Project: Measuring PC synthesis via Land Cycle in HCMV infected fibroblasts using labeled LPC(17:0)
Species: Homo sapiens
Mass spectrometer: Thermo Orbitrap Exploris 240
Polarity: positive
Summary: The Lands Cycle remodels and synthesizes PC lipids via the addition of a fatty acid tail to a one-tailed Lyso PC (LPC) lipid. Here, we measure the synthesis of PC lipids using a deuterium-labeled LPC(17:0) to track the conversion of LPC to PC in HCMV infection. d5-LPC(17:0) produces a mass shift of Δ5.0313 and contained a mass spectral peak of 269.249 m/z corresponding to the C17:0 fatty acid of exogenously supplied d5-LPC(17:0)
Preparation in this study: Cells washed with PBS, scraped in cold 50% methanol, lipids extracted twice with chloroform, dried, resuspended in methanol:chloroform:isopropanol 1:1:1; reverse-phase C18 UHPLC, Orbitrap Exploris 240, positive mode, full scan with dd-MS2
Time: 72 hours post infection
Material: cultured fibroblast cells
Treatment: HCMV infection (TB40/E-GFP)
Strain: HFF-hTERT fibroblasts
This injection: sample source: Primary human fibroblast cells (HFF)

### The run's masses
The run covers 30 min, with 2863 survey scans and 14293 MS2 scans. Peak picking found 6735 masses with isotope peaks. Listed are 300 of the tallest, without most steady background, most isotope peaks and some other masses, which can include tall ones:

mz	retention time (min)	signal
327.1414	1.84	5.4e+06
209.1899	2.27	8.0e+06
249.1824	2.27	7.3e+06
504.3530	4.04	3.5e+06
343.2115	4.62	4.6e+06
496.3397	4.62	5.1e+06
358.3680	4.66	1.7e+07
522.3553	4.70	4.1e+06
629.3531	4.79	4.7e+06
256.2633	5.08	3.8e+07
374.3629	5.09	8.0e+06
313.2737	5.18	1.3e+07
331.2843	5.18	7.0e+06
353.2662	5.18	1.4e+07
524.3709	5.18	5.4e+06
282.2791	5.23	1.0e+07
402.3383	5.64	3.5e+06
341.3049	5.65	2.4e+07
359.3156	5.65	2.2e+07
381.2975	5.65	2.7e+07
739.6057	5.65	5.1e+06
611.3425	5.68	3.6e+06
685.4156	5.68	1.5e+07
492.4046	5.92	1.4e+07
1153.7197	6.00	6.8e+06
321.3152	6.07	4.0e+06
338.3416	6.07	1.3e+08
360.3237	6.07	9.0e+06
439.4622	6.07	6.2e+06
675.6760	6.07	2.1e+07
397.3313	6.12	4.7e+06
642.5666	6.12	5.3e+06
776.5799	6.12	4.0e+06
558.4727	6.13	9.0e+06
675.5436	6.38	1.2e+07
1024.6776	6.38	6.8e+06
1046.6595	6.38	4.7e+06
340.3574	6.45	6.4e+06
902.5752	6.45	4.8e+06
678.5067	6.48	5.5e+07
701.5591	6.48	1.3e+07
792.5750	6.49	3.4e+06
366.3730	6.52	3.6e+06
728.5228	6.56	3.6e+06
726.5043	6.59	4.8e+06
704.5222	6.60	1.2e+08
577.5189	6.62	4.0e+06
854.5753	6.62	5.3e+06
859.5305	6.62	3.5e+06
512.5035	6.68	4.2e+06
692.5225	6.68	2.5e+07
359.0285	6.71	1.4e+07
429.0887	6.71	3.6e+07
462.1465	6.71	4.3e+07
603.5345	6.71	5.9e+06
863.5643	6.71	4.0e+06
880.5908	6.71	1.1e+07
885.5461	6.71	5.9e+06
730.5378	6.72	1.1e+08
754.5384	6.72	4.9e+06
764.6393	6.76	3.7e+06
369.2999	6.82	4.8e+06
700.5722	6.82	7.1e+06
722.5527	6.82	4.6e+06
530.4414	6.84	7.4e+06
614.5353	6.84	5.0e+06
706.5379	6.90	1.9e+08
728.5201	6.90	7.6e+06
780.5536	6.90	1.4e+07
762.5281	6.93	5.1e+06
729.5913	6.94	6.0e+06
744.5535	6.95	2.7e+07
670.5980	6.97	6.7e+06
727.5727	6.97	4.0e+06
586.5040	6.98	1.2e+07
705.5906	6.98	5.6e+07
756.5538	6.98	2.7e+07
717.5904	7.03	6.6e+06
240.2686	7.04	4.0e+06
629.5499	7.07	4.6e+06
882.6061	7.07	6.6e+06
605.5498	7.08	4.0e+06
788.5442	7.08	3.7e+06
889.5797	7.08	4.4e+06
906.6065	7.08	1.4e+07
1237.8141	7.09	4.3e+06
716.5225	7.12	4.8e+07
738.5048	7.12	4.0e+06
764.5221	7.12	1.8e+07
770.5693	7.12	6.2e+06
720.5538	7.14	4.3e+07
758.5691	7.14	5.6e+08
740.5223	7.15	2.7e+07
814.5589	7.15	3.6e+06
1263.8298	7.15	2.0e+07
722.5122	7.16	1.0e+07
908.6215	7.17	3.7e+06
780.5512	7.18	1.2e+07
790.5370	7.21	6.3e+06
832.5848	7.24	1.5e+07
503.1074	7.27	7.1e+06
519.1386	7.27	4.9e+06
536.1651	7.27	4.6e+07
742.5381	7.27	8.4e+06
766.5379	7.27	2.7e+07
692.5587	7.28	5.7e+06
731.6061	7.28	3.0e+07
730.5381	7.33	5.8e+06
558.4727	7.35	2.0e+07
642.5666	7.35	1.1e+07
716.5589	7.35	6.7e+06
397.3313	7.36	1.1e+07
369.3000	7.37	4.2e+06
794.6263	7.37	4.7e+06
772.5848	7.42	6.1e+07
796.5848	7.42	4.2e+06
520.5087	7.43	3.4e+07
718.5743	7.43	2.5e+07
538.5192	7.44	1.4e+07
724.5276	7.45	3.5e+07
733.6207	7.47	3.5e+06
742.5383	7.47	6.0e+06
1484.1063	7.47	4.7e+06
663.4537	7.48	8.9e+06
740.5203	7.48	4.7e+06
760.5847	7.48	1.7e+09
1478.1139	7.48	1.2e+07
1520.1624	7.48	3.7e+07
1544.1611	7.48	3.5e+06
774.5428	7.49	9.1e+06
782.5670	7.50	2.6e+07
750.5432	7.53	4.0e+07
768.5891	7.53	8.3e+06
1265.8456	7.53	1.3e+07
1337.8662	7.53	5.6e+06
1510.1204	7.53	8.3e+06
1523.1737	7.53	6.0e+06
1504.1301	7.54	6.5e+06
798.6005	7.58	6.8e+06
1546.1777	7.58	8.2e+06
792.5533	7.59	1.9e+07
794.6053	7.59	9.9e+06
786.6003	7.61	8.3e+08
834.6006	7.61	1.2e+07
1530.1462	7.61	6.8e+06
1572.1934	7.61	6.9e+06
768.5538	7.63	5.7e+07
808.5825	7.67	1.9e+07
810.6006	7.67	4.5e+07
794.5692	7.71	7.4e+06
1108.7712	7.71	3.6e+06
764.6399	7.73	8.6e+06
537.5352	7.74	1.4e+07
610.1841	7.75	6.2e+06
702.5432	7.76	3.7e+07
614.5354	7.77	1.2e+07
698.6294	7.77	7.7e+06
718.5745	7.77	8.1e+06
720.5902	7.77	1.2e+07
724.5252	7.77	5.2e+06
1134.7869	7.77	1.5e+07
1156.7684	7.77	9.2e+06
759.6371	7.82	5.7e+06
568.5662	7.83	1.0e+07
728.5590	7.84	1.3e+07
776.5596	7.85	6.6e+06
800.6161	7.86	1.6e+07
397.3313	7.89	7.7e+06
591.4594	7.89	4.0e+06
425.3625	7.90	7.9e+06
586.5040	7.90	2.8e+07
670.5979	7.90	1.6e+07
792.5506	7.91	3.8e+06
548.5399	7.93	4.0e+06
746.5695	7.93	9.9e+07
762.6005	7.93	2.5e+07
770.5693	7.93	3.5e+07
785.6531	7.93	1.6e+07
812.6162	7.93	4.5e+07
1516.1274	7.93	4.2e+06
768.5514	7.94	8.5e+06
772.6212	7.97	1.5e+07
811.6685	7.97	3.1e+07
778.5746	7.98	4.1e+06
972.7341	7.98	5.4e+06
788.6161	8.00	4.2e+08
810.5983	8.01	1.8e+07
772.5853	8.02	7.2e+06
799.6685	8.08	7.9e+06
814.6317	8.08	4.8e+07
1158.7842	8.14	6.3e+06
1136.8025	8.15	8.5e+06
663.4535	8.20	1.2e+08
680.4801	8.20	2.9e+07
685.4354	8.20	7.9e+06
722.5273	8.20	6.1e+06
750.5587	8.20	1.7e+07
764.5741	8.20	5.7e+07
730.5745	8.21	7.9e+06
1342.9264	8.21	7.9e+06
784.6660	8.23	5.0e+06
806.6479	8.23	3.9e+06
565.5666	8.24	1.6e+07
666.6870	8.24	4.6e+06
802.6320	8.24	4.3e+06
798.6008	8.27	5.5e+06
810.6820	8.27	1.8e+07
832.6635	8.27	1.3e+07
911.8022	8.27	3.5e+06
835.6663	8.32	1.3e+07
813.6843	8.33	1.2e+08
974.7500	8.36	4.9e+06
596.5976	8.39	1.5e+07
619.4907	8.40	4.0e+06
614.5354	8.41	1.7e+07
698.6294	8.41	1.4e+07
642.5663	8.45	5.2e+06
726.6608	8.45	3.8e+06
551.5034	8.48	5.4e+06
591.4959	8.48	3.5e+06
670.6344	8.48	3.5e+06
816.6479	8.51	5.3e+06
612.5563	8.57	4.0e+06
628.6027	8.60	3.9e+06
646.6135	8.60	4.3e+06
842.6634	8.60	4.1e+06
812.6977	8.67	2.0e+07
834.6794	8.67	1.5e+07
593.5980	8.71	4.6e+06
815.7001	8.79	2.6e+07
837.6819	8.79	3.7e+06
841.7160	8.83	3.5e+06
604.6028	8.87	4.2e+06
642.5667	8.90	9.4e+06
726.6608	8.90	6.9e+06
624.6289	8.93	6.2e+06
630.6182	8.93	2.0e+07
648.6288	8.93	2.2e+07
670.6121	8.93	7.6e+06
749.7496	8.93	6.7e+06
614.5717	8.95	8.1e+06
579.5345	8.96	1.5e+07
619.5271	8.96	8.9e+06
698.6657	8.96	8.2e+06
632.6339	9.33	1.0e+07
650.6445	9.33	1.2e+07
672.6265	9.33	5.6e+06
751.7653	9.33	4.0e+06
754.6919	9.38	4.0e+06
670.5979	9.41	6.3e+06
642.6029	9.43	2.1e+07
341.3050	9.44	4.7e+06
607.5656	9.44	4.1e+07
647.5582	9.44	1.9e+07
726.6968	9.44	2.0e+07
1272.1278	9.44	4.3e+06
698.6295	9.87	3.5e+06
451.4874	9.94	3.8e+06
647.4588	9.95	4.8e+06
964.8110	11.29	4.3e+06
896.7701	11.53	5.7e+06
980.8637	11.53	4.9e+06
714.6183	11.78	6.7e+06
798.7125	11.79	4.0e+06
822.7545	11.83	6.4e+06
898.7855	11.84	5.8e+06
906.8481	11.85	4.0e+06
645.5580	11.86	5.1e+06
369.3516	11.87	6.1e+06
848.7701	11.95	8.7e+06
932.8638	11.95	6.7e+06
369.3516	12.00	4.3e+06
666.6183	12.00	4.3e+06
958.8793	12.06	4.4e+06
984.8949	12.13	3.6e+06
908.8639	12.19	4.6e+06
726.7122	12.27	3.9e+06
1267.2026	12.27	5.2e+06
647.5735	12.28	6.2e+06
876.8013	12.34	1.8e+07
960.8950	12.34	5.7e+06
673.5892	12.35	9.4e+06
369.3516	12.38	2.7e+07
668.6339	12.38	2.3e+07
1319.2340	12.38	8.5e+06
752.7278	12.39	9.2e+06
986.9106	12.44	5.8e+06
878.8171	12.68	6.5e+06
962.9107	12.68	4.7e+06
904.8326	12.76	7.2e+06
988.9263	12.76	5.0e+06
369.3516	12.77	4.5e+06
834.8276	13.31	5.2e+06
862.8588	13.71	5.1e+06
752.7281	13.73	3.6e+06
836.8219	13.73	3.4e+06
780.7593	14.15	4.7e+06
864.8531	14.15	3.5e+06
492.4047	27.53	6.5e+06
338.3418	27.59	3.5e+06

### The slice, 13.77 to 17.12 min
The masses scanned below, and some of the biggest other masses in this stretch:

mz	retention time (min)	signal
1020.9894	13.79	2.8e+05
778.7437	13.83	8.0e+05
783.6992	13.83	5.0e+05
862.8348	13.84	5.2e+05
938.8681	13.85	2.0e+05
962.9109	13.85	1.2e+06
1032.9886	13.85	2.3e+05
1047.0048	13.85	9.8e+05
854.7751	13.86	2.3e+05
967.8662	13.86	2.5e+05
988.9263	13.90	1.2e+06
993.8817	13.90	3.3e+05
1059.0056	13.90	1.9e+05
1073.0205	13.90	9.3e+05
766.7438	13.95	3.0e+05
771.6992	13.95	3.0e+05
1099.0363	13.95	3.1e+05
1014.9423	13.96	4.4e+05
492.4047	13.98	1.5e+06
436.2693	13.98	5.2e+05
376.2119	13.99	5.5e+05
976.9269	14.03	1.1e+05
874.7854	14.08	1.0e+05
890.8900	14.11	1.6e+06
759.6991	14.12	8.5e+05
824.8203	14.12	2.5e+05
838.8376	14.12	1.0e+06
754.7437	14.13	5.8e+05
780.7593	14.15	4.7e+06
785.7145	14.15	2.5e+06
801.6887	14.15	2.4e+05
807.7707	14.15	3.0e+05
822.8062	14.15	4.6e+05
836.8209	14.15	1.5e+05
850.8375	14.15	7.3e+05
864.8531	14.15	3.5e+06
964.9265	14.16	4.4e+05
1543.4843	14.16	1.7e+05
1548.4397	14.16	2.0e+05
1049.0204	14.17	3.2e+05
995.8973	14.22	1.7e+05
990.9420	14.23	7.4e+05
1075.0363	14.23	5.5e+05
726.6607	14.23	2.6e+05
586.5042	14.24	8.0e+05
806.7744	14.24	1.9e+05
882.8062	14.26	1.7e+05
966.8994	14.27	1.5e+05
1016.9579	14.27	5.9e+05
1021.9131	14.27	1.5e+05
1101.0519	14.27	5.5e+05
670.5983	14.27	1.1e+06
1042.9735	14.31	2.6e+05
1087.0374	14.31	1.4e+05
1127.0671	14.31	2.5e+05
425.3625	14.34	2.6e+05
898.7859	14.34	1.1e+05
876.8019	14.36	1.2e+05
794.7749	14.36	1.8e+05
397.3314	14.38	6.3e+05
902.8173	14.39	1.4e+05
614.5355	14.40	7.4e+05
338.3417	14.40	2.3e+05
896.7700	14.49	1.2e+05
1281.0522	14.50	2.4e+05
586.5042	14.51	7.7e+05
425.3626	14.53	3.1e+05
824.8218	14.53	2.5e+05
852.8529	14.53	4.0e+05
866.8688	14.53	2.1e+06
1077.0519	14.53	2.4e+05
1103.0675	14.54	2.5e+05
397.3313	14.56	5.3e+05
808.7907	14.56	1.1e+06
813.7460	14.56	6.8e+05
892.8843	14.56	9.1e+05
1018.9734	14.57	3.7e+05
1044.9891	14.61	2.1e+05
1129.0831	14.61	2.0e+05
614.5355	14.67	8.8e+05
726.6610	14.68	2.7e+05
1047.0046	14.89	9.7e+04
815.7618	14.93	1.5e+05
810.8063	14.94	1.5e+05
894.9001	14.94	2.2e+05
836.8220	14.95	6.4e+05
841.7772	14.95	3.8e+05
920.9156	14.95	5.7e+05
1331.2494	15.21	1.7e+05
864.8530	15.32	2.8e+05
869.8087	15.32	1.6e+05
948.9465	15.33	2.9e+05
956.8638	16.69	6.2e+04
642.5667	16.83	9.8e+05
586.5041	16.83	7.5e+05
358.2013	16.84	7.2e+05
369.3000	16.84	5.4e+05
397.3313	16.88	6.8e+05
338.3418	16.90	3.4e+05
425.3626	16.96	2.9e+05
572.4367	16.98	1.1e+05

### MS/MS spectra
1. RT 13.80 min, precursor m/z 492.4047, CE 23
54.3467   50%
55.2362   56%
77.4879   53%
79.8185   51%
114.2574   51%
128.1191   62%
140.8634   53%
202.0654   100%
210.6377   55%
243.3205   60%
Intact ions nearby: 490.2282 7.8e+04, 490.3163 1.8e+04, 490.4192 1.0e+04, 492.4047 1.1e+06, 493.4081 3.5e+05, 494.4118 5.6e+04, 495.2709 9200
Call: Tentative composition C30H54NO4+. A better scan would help confirm this. Some main peaks are unassigned, so the spectrum may be mixed.

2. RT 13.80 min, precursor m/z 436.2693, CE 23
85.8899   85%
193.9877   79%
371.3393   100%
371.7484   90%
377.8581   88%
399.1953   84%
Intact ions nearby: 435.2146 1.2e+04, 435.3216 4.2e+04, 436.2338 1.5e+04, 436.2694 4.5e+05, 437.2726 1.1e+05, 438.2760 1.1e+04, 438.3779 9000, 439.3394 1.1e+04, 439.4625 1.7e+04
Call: Tentative composition C24H38NO6+. A better scan would help confirm this. Some main peaks are unassigned, so the spectrum may be mixed.

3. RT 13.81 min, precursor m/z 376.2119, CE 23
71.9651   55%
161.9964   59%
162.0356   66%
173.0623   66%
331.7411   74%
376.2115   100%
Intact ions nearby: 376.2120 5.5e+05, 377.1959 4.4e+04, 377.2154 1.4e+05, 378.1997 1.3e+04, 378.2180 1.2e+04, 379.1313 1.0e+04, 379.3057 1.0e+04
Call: Tentative composition C21H30NO5+. A better scan would help confirm this. Some main peaks are unassigned, so the spectrum may be mixed.

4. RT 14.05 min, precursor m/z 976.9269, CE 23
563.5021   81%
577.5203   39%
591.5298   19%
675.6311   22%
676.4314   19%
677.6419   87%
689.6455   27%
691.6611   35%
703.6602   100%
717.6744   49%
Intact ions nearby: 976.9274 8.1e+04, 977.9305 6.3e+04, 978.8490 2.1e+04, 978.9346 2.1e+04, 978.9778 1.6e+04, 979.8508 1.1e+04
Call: [M+NH4]+ of TG 59:1, C62H118O6 (rule-based lipid annotation).
Annotated peaks:
- m/z 717.6744 C47H89O4+
- m/z 703.6602 C46H87O4+
- m/z 691.6611 C45H87O4+
- m/z 689.6455 C45H85O4+
- m/z 677.6419 C44H85O4+
- m/z 577.5203 C37H69O4+
- m/z 563.5021 C36H67O4+

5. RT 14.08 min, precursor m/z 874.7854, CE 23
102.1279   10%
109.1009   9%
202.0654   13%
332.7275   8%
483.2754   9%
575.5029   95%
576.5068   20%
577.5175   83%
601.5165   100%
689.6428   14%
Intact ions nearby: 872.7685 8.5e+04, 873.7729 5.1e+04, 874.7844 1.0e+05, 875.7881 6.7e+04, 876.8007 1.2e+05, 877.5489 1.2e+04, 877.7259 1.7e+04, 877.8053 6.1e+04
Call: Ion formula C55H104NO6+; adduct and structure open. Estimated probability 1.00. Class: Glycerolipids.
Annotated peaks:
- m/z 689.6428 C45H85O4+ (loss of C10H19NO2)
- m/z 577.5175 C37H69O4+
- m/z 575.5029 C37H67O4+
- m/z 109.1009 C8H13+

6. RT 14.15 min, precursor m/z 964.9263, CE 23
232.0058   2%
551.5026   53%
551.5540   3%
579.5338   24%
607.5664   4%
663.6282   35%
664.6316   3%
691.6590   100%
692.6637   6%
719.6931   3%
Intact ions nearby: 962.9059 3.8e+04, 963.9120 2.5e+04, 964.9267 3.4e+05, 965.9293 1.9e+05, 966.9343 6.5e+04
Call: Lipid: TG 58:0 (C61H118O6, [M+NH4]+). Sum composition; the individual chains are not resolved.
Annotated peaks:
- m/z 691.6590 C45H87O4+
- m/z 663.6282 C43H83O4+
- m/z 579.5338 C37H71O4+
- m/z 551.5026 C35H67O4+

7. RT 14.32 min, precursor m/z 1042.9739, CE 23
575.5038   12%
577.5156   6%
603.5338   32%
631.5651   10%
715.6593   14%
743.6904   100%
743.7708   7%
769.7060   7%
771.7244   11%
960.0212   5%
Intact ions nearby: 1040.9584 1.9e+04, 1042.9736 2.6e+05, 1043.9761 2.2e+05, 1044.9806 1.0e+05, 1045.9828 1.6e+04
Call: Ion C67H128NO6+, likely [M+NH4]+ of C67H124O6; structure open. Estimated probability 0.95. Class: Glycerolipids.
Annotated peaks:
- m/z 769.7060 C51H93O4+
- m/z 743.6904 C49H91O4+
- m/z 715.6593 C47H87O4+
- m/z 631.5651 C41H75O4+
- m/z 603.5338 C39H71O4+
- m/z 575.5038 C37H67O4+

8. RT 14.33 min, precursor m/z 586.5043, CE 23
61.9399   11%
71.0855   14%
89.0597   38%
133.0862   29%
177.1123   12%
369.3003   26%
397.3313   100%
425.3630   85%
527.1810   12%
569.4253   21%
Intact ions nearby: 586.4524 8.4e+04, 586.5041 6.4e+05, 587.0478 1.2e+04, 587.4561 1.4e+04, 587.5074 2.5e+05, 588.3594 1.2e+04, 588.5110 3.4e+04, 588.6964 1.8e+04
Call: Tentative composition C34H68NO6+.
Annotated peaks:
- m/z 425.3630 C26H49O4+ (loss of C8H19NO2)
- m/z 397.3313 C24H45O4+ (loss of C10H23NO2)
- m/z 369.3003 C22H41O4+
- m/z 71.0855 C5H11+

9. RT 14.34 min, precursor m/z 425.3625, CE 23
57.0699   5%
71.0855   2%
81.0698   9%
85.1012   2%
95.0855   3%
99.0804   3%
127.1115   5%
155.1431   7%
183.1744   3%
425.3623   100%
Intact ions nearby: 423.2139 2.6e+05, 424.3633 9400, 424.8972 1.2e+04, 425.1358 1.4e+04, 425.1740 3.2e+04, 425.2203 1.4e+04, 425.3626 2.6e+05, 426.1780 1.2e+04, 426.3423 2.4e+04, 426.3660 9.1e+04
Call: Ion formula C26H49O4+; adduct and structure open. May be an in-source fragment. Estimated probability 1.00.
Annotated peaks:
- m/z 425.3623 C26H49O4+ precursor
- m/z 183.1744 C12H23O+
- m/z 155.1431 C10H19O+
- m/z 127.1115 C8H15O+
- m/z 99.0804 C6H11O+
- m/z 95.0855 C7H11+
- m/z 85.1012 C6H13+
- m/z 81.0698 C6H9+
- m/z 71.0855 C5H11+
- m/z 57.0699 C4H9+

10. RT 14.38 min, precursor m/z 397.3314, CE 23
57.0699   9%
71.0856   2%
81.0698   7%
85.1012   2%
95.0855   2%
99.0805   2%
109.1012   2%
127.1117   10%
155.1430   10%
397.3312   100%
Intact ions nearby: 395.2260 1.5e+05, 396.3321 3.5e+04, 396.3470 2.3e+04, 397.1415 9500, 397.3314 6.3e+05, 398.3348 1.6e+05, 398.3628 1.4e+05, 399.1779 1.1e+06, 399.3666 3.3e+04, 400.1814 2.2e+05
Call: Ion formula C24H45O4+; adduct and structure open. Estimated probability 0.99. Class: Fatty Acyls. May be an in-source fragment.
Annotated peaks:
- m/z 397.3312 C24H45O4+ precursor
- m/z 155.1430 C10H19O+
- m/z 127.1117 C8H15O+
- m/z 109.1012 C8H13+
- m/z 99.0805 C6H11O+
- m/z 95.0855 C7H11+
- m/z 85.1012 C6H13+
- m/z 81.0698 C6H9+
- m/z 71.0856 C5H11+
- m/z 57.0699 C4H9+

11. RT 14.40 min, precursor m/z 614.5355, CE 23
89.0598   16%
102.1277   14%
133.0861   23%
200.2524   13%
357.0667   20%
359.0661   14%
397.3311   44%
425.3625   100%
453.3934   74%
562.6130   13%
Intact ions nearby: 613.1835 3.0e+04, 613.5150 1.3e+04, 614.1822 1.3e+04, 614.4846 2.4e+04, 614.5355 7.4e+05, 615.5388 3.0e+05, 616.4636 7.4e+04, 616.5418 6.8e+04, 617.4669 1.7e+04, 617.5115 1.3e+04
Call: Ion C36H72NO6+, likely [M+NH4]+ of C36H68O6; structure open. Estimated probability 0.96. Class: Glycerolipids.
Annotated peaks:
- m/z 453.3934 C28H53O4+ (loss of C8H19NO2)
- m/z 425.3625 C26H49O4+ (loss of C10H23NO2)
- m/z 397.3311 C24H45O4+

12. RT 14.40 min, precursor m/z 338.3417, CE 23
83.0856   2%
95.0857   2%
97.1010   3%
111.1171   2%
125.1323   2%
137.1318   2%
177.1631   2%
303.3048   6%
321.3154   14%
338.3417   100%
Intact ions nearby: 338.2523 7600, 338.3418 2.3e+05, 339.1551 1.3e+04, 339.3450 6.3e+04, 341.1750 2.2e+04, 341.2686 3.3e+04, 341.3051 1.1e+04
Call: Ion formula C22H44NO+; adduct and structure open. Estimated probability 1.00.
Annotated peaks:
- m/z 338.3417 C22H44NO+ precursor
- m/z 321.3154 C22H41O+ (loss of NH3)
- m/z 303.3048 C22H39+ (loss of H2O + NH3)
- m/z 177.1631 C13H21+
- m/z 137.1318 C10H17+
- m/z 125.1323 C9H17+
- m/z 111.1171 C8H15+
- m/z 97.1010 C7H13+
- m/z 95.0857 C7H11+
- m/z 83.0856 C6H11+

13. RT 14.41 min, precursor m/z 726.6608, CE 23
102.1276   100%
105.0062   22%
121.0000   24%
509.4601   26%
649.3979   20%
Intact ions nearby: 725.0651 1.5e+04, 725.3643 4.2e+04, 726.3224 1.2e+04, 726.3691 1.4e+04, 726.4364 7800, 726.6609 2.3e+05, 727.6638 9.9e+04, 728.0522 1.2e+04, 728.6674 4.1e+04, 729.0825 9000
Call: Ion formula C44H88NO6+; adduct and structure open. Estimated probability 0.92. Class: Glycerolipids.

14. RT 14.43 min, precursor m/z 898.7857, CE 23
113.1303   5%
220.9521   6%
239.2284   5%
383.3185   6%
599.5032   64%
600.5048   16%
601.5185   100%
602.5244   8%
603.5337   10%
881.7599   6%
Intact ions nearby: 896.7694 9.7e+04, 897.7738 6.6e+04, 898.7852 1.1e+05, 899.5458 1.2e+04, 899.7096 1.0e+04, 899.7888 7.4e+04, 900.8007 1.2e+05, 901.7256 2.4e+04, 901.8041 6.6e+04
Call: Lipid: TG 54:5 (C57H100O6, [M+NH4]+). Only the total of carbons and double bonds is known.
Annotated peaks:
- m/z 881.7599 C57H101O6+ (loss of NH3)
- m/z 603.5337 C39H71O4+
- m/z 601.5185 C39H69O4+
- m/z 599.5032 C39H67O4+

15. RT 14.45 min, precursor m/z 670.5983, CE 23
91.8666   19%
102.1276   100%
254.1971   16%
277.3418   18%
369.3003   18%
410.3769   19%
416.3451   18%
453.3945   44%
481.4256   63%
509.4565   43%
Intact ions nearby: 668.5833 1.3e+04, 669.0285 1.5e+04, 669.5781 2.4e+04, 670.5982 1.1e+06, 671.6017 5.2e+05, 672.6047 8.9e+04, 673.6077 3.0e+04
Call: Ion formula C40H80NO6+; adduct and structure open. Estimated probability 0.99. Class: Glycerolipids.
Annotated peaks:
- m/z 509.4565 C32H61O4+ (loss of C8H19NO2)
- m/z 481.4256 C30H57O4+ (loss of C10H23NO2)
- m/z 453.3945 C28H53O4+
- m/z 369.3003 C22H41O4+

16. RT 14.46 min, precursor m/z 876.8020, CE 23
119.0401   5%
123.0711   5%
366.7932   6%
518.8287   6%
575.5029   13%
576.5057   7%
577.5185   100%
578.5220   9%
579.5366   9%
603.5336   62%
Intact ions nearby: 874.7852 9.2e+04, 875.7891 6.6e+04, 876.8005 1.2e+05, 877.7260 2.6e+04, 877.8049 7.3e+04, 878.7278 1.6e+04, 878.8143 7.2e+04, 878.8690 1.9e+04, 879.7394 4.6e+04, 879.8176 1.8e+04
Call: Level 3: TG 52:2 | C55H102O6 | [M+NH4]+.
Annotated peaks:
- m/z 603.5336 C39H71O4+
- m/z 577.5185 C37H69O4+
- m/z 575.5029 C37H67O4+

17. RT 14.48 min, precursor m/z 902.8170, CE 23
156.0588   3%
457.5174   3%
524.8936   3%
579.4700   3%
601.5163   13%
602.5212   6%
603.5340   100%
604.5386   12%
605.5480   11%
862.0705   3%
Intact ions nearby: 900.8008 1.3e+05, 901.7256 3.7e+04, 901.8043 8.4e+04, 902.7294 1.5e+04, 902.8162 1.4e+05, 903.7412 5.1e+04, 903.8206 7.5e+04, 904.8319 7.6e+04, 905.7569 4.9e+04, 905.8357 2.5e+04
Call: Level 3: TG 54:3 | C57H104O6 | [M+NH4]+. Only the total of carbons and double bonds is known.
Annotated peaks:
- m/z 603.5340 C39H71O4+

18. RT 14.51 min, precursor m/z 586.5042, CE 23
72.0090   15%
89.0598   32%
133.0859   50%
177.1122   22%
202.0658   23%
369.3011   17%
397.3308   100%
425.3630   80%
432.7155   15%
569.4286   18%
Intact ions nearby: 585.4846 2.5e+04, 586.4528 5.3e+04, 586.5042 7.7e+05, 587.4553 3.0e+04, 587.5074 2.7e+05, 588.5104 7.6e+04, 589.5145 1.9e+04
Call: Tentative composition C34H68NO6+.
Annotated peaks:
- m/z 425.3630 C26H49O4+ (loss of C8H19NO2)
- m/z 397.3308 C24H45O4+ (loss of C10H23NO2)

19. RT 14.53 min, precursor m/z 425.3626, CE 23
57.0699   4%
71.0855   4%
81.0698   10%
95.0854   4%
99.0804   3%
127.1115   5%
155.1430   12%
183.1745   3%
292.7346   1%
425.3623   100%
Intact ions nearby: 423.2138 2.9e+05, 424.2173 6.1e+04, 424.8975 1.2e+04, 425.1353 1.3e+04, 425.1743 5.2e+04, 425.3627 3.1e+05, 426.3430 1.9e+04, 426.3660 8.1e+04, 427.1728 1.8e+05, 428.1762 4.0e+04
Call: Ion formula C26H49O4+; adduct and structure open. May be an in-source fragment. Estimated probability 1.00.
Annotated peaks:
- m/z 425.3623 C26H49O4+ precursor
- m/z 183.1745 C12H23O+
- m/z 155.1430 C10H19O+
- m/z 127.1115 C8H15O+
- m/z 99.0804 C6H11O+
- m/z 95.0854 C7H11+
- m/z 81.0698 C6H9+
- m/z 71.0855 C5H11+
- m/z 57.0699 C4H9+

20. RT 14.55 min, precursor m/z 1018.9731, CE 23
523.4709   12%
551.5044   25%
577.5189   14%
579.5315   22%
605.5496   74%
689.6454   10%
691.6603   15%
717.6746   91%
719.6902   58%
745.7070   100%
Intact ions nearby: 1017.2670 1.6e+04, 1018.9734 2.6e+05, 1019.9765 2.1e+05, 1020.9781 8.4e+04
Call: Level 3: TG 62:1 | C65H124O6 | [M+NH4]+. Sum composition; the individual chains are not resolved.
Annotated peaks:
- m/z 745.7070 C49H93O4+
- m/z 719.6902 C47H91O4+
- m/z 717.6746 C47H89O4+
- m/z 691.6603 C45H87O4+
- m/z 689.6454 C45H85O4+
- m/z 605.5496 C39H73O4+
- m/z 577.5189 C37H69O4+

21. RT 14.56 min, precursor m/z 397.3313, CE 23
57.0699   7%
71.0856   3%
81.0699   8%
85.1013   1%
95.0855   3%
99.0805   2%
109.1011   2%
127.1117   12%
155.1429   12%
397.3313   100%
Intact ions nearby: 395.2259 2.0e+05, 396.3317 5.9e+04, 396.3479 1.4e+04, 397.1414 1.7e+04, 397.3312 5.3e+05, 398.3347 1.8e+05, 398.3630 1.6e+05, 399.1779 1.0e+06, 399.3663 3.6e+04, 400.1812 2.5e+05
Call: Ion formula C24H45O4+; adduct and structure open. Estimated probability 0.99. Class: Fatty Acyls.
Annotated peaks:
- m/z 397.3313 C24H45O4+ precursor
- m/z 155.1429 C10H19O+
- m/z 127.1117 C8H15O+
- m/z 109.1011 C8H13+
- m/z 99.0805 C6H11O+
- m/z 95.0855 C7H11+
- m/z 85.1013 C6H13+
- m/z 81.0699 C6H9+
- m/z 71.0856 C5H11+
- m/z 57.0699 C4H9+

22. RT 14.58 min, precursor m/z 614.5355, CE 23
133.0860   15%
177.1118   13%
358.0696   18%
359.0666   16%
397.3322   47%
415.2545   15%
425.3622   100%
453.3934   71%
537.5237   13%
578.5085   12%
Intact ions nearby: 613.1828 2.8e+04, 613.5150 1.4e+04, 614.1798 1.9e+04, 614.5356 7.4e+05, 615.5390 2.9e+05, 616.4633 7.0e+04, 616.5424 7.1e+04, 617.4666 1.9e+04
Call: Ion C36H72NO6+, likely [M+NH4]+ of C36H68O6; structure open. Estimated probability 0.95.
Annotated peaks:
- m/z 537.5237 C35H69O3+ (loss of CH3NO3)
- m/z 453.3934 C28H53O4+ (loss of C8H19NO2)
- m/z 425.3622 C26H49O4+ (loss of C10H23NO2)
- m/z 397.3322 C24H45O4+

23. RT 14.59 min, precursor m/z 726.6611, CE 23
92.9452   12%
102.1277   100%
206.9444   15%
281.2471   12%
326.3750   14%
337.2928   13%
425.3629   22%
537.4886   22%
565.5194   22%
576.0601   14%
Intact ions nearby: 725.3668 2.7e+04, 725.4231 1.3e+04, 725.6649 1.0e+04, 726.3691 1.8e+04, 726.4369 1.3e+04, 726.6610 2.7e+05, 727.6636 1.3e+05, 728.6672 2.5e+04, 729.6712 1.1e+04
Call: Ion formula C44H88NO6+; adduct and structure open. Estimated probability 0.99. Class: Glycerolipids.
Annotated peaks:
- m/z 565.5194 C36H69O4+ (loss of C8H19NO2)
- m/z 537.4886 C34H65O4+ (loss of C10H23NO2)
- m/z 425.3629 C26H49O4+
- m/z 281.2471 C18H33O2+

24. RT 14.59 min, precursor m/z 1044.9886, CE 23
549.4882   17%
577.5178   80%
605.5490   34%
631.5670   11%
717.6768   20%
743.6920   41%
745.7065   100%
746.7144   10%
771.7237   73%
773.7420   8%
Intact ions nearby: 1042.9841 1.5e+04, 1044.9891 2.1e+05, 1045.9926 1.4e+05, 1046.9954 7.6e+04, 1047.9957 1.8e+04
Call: Tentative composition C67H130NO6+.
Annotated peaks:
- m/z 771.7237 C51H95O4+
- m/z 745.7065 C49H93O4+
- m/z 743.6920 C49H91O4+
- m/z 717.6768 C47H89O4+
- m/z 631.5670 C41H75O4+
- m/z 605.5490 C39H73O4+
- m/z 577.5178 C37H69O4+

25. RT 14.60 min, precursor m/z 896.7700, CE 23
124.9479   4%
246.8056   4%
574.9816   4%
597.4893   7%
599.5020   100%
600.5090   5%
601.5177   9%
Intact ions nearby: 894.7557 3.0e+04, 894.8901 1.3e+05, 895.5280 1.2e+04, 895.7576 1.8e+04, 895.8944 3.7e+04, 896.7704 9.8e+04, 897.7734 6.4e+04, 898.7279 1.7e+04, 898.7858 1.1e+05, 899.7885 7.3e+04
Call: triacylglycerol; TG 54:6; C57H98O6; [M+NH4]+. Only the total of carbons and double bonds is known.
Annotated peaks:
- m/z 601.5177 C39H69O4+
- m/z 599.5020 C39H67O4+

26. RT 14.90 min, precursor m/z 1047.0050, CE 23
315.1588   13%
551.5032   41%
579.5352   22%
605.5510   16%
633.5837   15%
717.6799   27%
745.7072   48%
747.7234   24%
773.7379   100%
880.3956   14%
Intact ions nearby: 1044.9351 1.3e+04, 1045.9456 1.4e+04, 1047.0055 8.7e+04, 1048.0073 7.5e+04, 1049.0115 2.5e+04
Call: Tentative composition C67H132NO6+.
Annotated peaks:
- m/z 773.7379 C51H97O4+
- m/z 747.7234 C49H95O4+
- m/z 745.7072 C49H93O4+
- m/z 605.5510 C39H73O4+
- m/z 579.5352 C37H71O4+

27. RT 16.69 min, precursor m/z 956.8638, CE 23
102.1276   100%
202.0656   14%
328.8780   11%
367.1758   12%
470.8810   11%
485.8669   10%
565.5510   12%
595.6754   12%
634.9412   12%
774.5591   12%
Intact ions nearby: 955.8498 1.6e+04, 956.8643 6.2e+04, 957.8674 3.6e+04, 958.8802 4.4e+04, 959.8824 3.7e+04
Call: Tentative composition C61H114NO6+. Estimated probability 0.82. Class: Glycerolipids.
Annotated peaks:
- m/z 202.0656 C15H8N+

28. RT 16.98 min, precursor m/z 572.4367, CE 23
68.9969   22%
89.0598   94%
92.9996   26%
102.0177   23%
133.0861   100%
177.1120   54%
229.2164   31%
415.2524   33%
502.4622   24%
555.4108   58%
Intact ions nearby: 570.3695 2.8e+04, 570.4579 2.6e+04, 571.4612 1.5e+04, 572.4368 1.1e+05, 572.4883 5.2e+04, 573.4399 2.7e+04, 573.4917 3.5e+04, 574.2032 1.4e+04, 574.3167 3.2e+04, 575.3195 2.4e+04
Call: Ion formula C28H62NO10+; adduct and structure open. Estimated probability 0.99.
Annotated peaks:
- m/z 555.4108 C28H59O10+ (loss of NH3)
- m/z 415.2524 C18H39O10+ (loss of C10H23N)
- m/z 229.2164 C14H29O2+
- m/z 177.1120 C8H17O4+
- m/z 133.0861 C6H13O3+
- m/z 89.0598 C4H9O2+
- m/z 68.9969 C3HO2+

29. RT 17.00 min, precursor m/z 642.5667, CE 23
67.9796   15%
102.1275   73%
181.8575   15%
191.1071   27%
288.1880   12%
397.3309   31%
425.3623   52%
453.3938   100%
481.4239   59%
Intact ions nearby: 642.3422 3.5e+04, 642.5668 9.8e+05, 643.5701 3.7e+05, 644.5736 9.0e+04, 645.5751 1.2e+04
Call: Ion formula C38H76NO6+; adduct and structure open. Estimated probability 1.00. Class: Glycerolipids.
Annotated peaks:
- m/z 481.4239 C30H57O4+ (loss of C8H19NO2)
- m/z 453.3938 C28H53O4+ (loss of C10H23NO2)
- m/z 425.3623 C26H49O4+
- m/z 397.3309 C24H45O4+
- m/z 191.1071 C12H15O2+

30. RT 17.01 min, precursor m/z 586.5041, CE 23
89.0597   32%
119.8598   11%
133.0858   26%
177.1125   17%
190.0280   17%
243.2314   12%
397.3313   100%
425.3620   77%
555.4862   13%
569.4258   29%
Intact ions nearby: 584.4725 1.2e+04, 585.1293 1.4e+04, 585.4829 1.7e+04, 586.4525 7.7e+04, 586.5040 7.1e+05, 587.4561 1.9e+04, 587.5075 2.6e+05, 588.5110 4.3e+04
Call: Tentative composition C34H68NO6+.
Annotated peaks:
- m/z 425.3620 C26H49O4+ (loss of C8H19NO2)
- m/z 397.3313 C24H45O4+ (loss of C10H23NO2)
- m/z 243.2314 C15H31O2+

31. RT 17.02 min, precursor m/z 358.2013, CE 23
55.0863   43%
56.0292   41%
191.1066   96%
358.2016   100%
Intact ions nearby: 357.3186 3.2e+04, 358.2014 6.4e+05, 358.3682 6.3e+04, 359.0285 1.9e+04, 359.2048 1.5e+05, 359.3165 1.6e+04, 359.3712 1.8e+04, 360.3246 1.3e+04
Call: Ion formula C21H28NO4+; adduct and structure open. Estimated probability 0.92.
Annotated peaks:
- m/z 358.2016 C21H28NO4+ precursor
- m/z 191.1066 C12H15O2+ (loss of C9H13NO2)

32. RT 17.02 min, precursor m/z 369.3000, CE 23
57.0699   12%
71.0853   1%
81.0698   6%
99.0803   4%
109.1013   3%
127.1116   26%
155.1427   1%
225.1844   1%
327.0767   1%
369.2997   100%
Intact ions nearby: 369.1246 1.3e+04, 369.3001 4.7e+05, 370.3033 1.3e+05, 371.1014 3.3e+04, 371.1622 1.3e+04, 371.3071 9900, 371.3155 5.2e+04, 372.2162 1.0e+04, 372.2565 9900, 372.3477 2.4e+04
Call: Ion formula C22H41O4+; adduct and structure open. Estimated probability 1.00. Class: Fatty Acyls. May be an in-source fragment.
Annotated peaks:
- m/z 369.2997 C22H41O4+ precursor
- m/z 155.1427 C10H19O+
- m/z 127.1116 C8H15O+
- m/z 109.1013 C8H13+
- m/z 99.0803 C6H11O+
- m/z 81.0698 C6H9+
- m/z 71.0853 C5H11+
- m/z 57.0699 C4H9+

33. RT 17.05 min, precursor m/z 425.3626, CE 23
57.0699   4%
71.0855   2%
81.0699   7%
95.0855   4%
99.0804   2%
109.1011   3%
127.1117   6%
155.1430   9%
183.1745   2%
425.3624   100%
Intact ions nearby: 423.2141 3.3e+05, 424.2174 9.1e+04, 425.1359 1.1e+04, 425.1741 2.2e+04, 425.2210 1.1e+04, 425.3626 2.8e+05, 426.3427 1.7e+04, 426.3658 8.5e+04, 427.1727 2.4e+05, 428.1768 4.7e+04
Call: Ion formula C26H49O4+; adduct and structure open. May be an in-source fragment. Estimated probability 1.00.
Annotated peaks:
- m/z 425.3624 C26H49O4+ precursor
- m/z 183.1745 C12H23O+
- m/z 155.1430 C10H19O+
- m/z 127.1117 C8H15O+
- m/z 109.1011 C8H13+
- m/z 99.0804 C6H11O+
- m/z 95.0855 C7H11+
- m/z 81.0699 C6H9+
- m/z 71.0855 C5H11+
- m/z 57.0699 C4H9+

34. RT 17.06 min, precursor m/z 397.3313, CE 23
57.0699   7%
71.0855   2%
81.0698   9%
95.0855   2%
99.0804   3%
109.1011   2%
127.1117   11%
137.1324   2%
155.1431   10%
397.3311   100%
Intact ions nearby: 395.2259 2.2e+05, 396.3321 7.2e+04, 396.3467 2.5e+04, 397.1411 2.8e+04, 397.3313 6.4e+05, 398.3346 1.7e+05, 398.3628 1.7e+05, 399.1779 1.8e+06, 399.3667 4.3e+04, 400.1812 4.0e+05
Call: Ion formula C24H45O4+; adduct and structure open. Estimated probability 0.99. Class: Fatty Acyls. May be an in-source fragment.
Annotated peaks:
- m/z 397.3311 C24H45O4+ precursor
- m/z 155.1431 C10H19O+
- m/z 137.1324 C10H17+
- m/z 127.1117 C8H15O+
- m/z 109.1011 C8H13+
- m/z 99.0804 C6H11O+
- m/z 95.0855 C7H11+
- m/z 81.0698 C6H9+
- m/z 71.0855 C5H11+
- m/z 57.0699 C4H9+

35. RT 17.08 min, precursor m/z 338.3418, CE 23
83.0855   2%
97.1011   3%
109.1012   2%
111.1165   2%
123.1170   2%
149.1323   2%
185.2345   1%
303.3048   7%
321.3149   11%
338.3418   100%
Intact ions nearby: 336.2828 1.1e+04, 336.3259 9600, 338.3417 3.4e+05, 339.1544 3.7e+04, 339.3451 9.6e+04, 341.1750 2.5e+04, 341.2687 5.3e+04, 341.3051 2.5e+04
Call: Level 3: C22H43NO | [M+H]+ | FA 22:1 amide or isomer. The chain is known only by its carbons and double bonds.
Annotated peaks:
- m/z 338.3418 C22H44NO+ precursor
- m/z 321.3149 C22H41O+ (loss of NH3)
- m/z 303.3048 C22H39+ (loss of H2O + NH3)
- m/z 149.1323 C11H17+
- m/z 111.1165 C8H15+
- m/z 109.1012 C8H13+
- m/z 97.1011 C7H13+
- m/z 83.0855 C6H11+

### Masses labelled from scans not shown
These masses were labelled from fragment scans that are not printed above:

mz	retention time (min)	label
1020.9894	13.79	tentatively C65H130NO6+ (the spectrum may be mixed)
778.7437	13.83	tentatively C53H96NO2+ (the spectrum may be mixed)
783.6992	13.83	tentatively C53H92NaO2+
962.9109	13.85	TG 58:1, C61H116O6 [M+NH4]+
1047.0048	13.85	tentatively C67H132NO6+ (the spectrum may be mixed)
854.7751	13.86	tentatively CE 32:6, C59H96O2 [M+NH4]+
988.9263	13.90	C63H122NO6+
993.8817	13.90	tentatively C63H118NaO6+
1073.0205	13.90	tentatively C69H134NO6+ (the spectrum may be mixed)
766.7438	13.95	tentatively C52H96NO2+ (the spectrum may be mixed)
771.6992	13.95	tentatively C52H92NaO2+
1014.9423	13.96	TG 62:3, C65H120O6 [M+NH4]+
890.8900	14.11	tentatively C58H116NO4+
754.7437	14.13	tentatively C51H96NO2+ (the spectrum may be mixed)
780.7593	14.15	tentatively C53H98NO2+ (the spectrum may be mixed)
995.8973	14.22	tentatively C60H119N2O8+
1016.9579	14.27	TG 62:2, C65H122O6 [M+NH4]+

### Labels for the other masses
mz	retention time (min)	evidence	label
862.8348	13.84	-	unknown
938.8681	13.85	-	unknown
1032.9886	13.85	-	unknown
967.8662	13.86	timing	probably [M+Na]+ of the molecule that gives 962.9109 (TG 58:1)
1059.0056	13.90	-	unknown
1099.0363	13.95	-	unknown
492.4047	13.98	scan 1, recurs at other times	tentatively C30H54NO4+ (the spectrum may be mixed) (perhaps background, or a peak's tail)
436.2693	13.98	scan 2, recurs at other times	tentatively C24H38NO6+ (the spectrum may be mixed) (perhaps background, or a peak's tail)
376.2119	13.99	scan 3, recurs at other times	tentatively C21H30NO5+ (the spectrum may be mixed) (perhaps background, or a peak's tail)
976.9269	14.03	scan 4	TG 59:1, C62H118O6 [M+NH4]+
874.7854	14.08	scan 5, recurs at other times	C55H104NO6+ (perhaps background, or a peak's tail)
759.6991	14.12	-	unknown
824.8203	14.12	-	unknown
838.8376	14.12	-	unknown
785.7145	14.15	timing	probably [M+Na]+ of the molecule that gives 780.7593 (tentatively C53H94O2)
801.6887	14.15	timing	probably [M+K]+ of the molecule that gives 780.7593 (tentatively C53H94O2)
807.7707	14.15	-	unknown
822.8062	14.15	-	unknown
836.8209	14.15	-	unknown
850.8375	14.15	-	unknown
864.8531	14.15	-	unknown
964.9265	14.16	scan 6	TG 58:0, C61H118O6 [M+NH4]+
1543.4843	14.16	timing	probably [2M+NH4]+ of the molecule that gives 780.7593 (tentatively C53H94O2)
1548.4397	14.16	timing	probably [2M+Na]+ of the molecule that gives 780.7593 (tentatively C53H94O2)
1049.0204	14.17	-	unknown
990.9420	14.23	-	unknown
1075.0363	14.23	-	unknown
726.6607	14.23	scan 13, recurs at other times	C44H88NO6+ (perhaps background, or a peak's tail)
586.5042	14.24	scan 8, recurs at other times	tentatively C34H68NO6+ (perhaps background, or a peak's tail)
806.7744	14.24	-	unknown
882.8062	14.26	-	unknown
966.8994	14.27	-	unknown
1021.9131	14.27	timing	probably [M+Na]+ of the molecule that gives 1016.9579 (TG 62:2)
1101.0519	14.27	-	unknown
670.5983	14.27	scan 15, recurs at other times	C40H80NO6+ (perhaps background, or a peak's tail)
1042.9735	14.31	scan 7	probably C67H124O6 [M+NH4]+
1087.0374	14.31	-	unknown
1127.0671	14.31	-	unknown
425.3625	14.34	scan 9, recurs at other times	C26H49O4+ (perhaps background, or a peak's tail)
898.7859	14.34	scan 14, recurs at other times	TG 54:5, C57H100O6 [M+NH4]+ (perhaps background, or a peak's tail)
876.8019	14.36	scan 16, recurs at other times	TG 52:2, C55H102O6 [M+NH4]+ (perhaps background, or a peak's tail)
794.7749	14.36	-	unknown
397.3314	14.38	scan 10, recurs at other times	C24H45O4+ (perhaps background, or a peak's tail)
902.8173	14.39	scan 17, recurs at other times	TG 54:3, C57H104O6 [M+NH4]+ (perhaps background, or a peak's tail)
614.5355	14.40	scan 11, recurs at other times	probably C36H68O6 [M+NH4]+ (perhaps background, or a peak's tail)
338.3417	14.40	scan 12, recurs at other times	C22H44NO+ (perhaps background, or a peak's tail)
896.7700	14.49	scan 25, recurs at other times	TG 54:6, C57H98O6 [M+NH4]+ (perhaps background, or a peak's tail)
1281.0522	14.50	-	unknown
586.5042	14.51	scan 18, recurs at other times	tentatively C34H68NO6+ (perhaps background, or a peak's tail)
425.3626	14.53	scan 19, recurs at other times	C26H49O4+ (perhaps background, or a peak's tail)
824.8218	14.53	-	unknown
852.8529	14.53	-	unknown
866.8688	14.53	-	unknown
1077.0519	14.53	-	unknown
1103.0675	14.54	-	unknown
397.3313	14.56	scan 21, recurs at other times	C24H45O4+ (perhaps background, or a peak's tail)
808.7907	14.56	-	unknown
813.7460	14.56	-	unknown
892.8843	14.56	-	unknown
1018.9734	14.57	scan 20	TG 62:1, C65H124O6 [M+NH4]+
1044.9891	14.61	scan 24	tentatively C67H130NO6+
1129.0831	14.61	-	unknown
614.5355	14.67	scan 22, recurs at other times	probably C36H68O6 [M+NH4]+ (perhaps background, or a peak's tail)
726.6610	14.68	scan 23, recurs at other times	C44H88NO6+ (perhaps background, or a peak's tail)
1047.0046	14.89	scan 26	tentatively C67H132NO6+
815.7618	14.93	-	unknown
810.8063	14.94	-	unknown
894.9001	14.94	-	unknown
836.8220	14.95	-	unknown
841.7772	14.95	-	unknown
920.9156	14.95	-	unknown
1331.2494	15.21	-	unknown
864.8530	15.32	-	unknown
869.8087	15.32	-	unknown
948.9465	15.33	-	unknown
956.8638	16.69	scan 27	tentatively C61H114NO6+
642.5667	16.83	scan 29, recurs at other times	C38H76NO6+ (perhaps background, or a peak's tail)
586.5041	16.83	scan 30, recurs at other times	tentatively C34H68NO6+ (perhaps background, or a peak's tail)
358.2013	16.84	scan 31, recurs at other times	C21H28NO4+ (perhaps background, or a peak's tail)
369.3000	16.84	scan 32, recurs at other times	C22H41O4+ (perhaps background, or a peak's tail)
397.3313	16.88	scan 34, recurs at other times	C24H45O4+ (perhaps background, or a peak's tail)
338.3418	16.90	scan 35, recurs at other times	tentatively FA 22:1 amide or an isomer, C22H43NO [M+H]+, usually a lab contaminant (perhaps background, or a peak's tail)
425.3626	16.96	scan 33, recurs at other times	C26H49O4+ (perhaps background, or a peak's tail)
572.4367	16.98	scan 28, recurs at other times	C28H62NO10+ (perhaps background, or a peak's tail)

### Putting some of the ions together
- At 13.85 min, 2 masses probably come from one molecule, TG 58:1 (C61H116O6): 962.9109 [M+NH4]+ and 967.8662 [M+Na]+.
- At 14.15 min, 5 masses probably come from one molecule, C53H94O2: 780.7593 [M+NH4]+, 785.7145 [M+Na]+, 801.6887 [M+K]+, 1548.4397 [2M+Na]+ and 1543.4843 [2M+NH4]+.
- At 14.27 min, 2 masses probably come from one molecule, TG 62:2 (C65H122O6): 1016.9579 [M+NH4]+ and 1021.9131 [M+Na]+.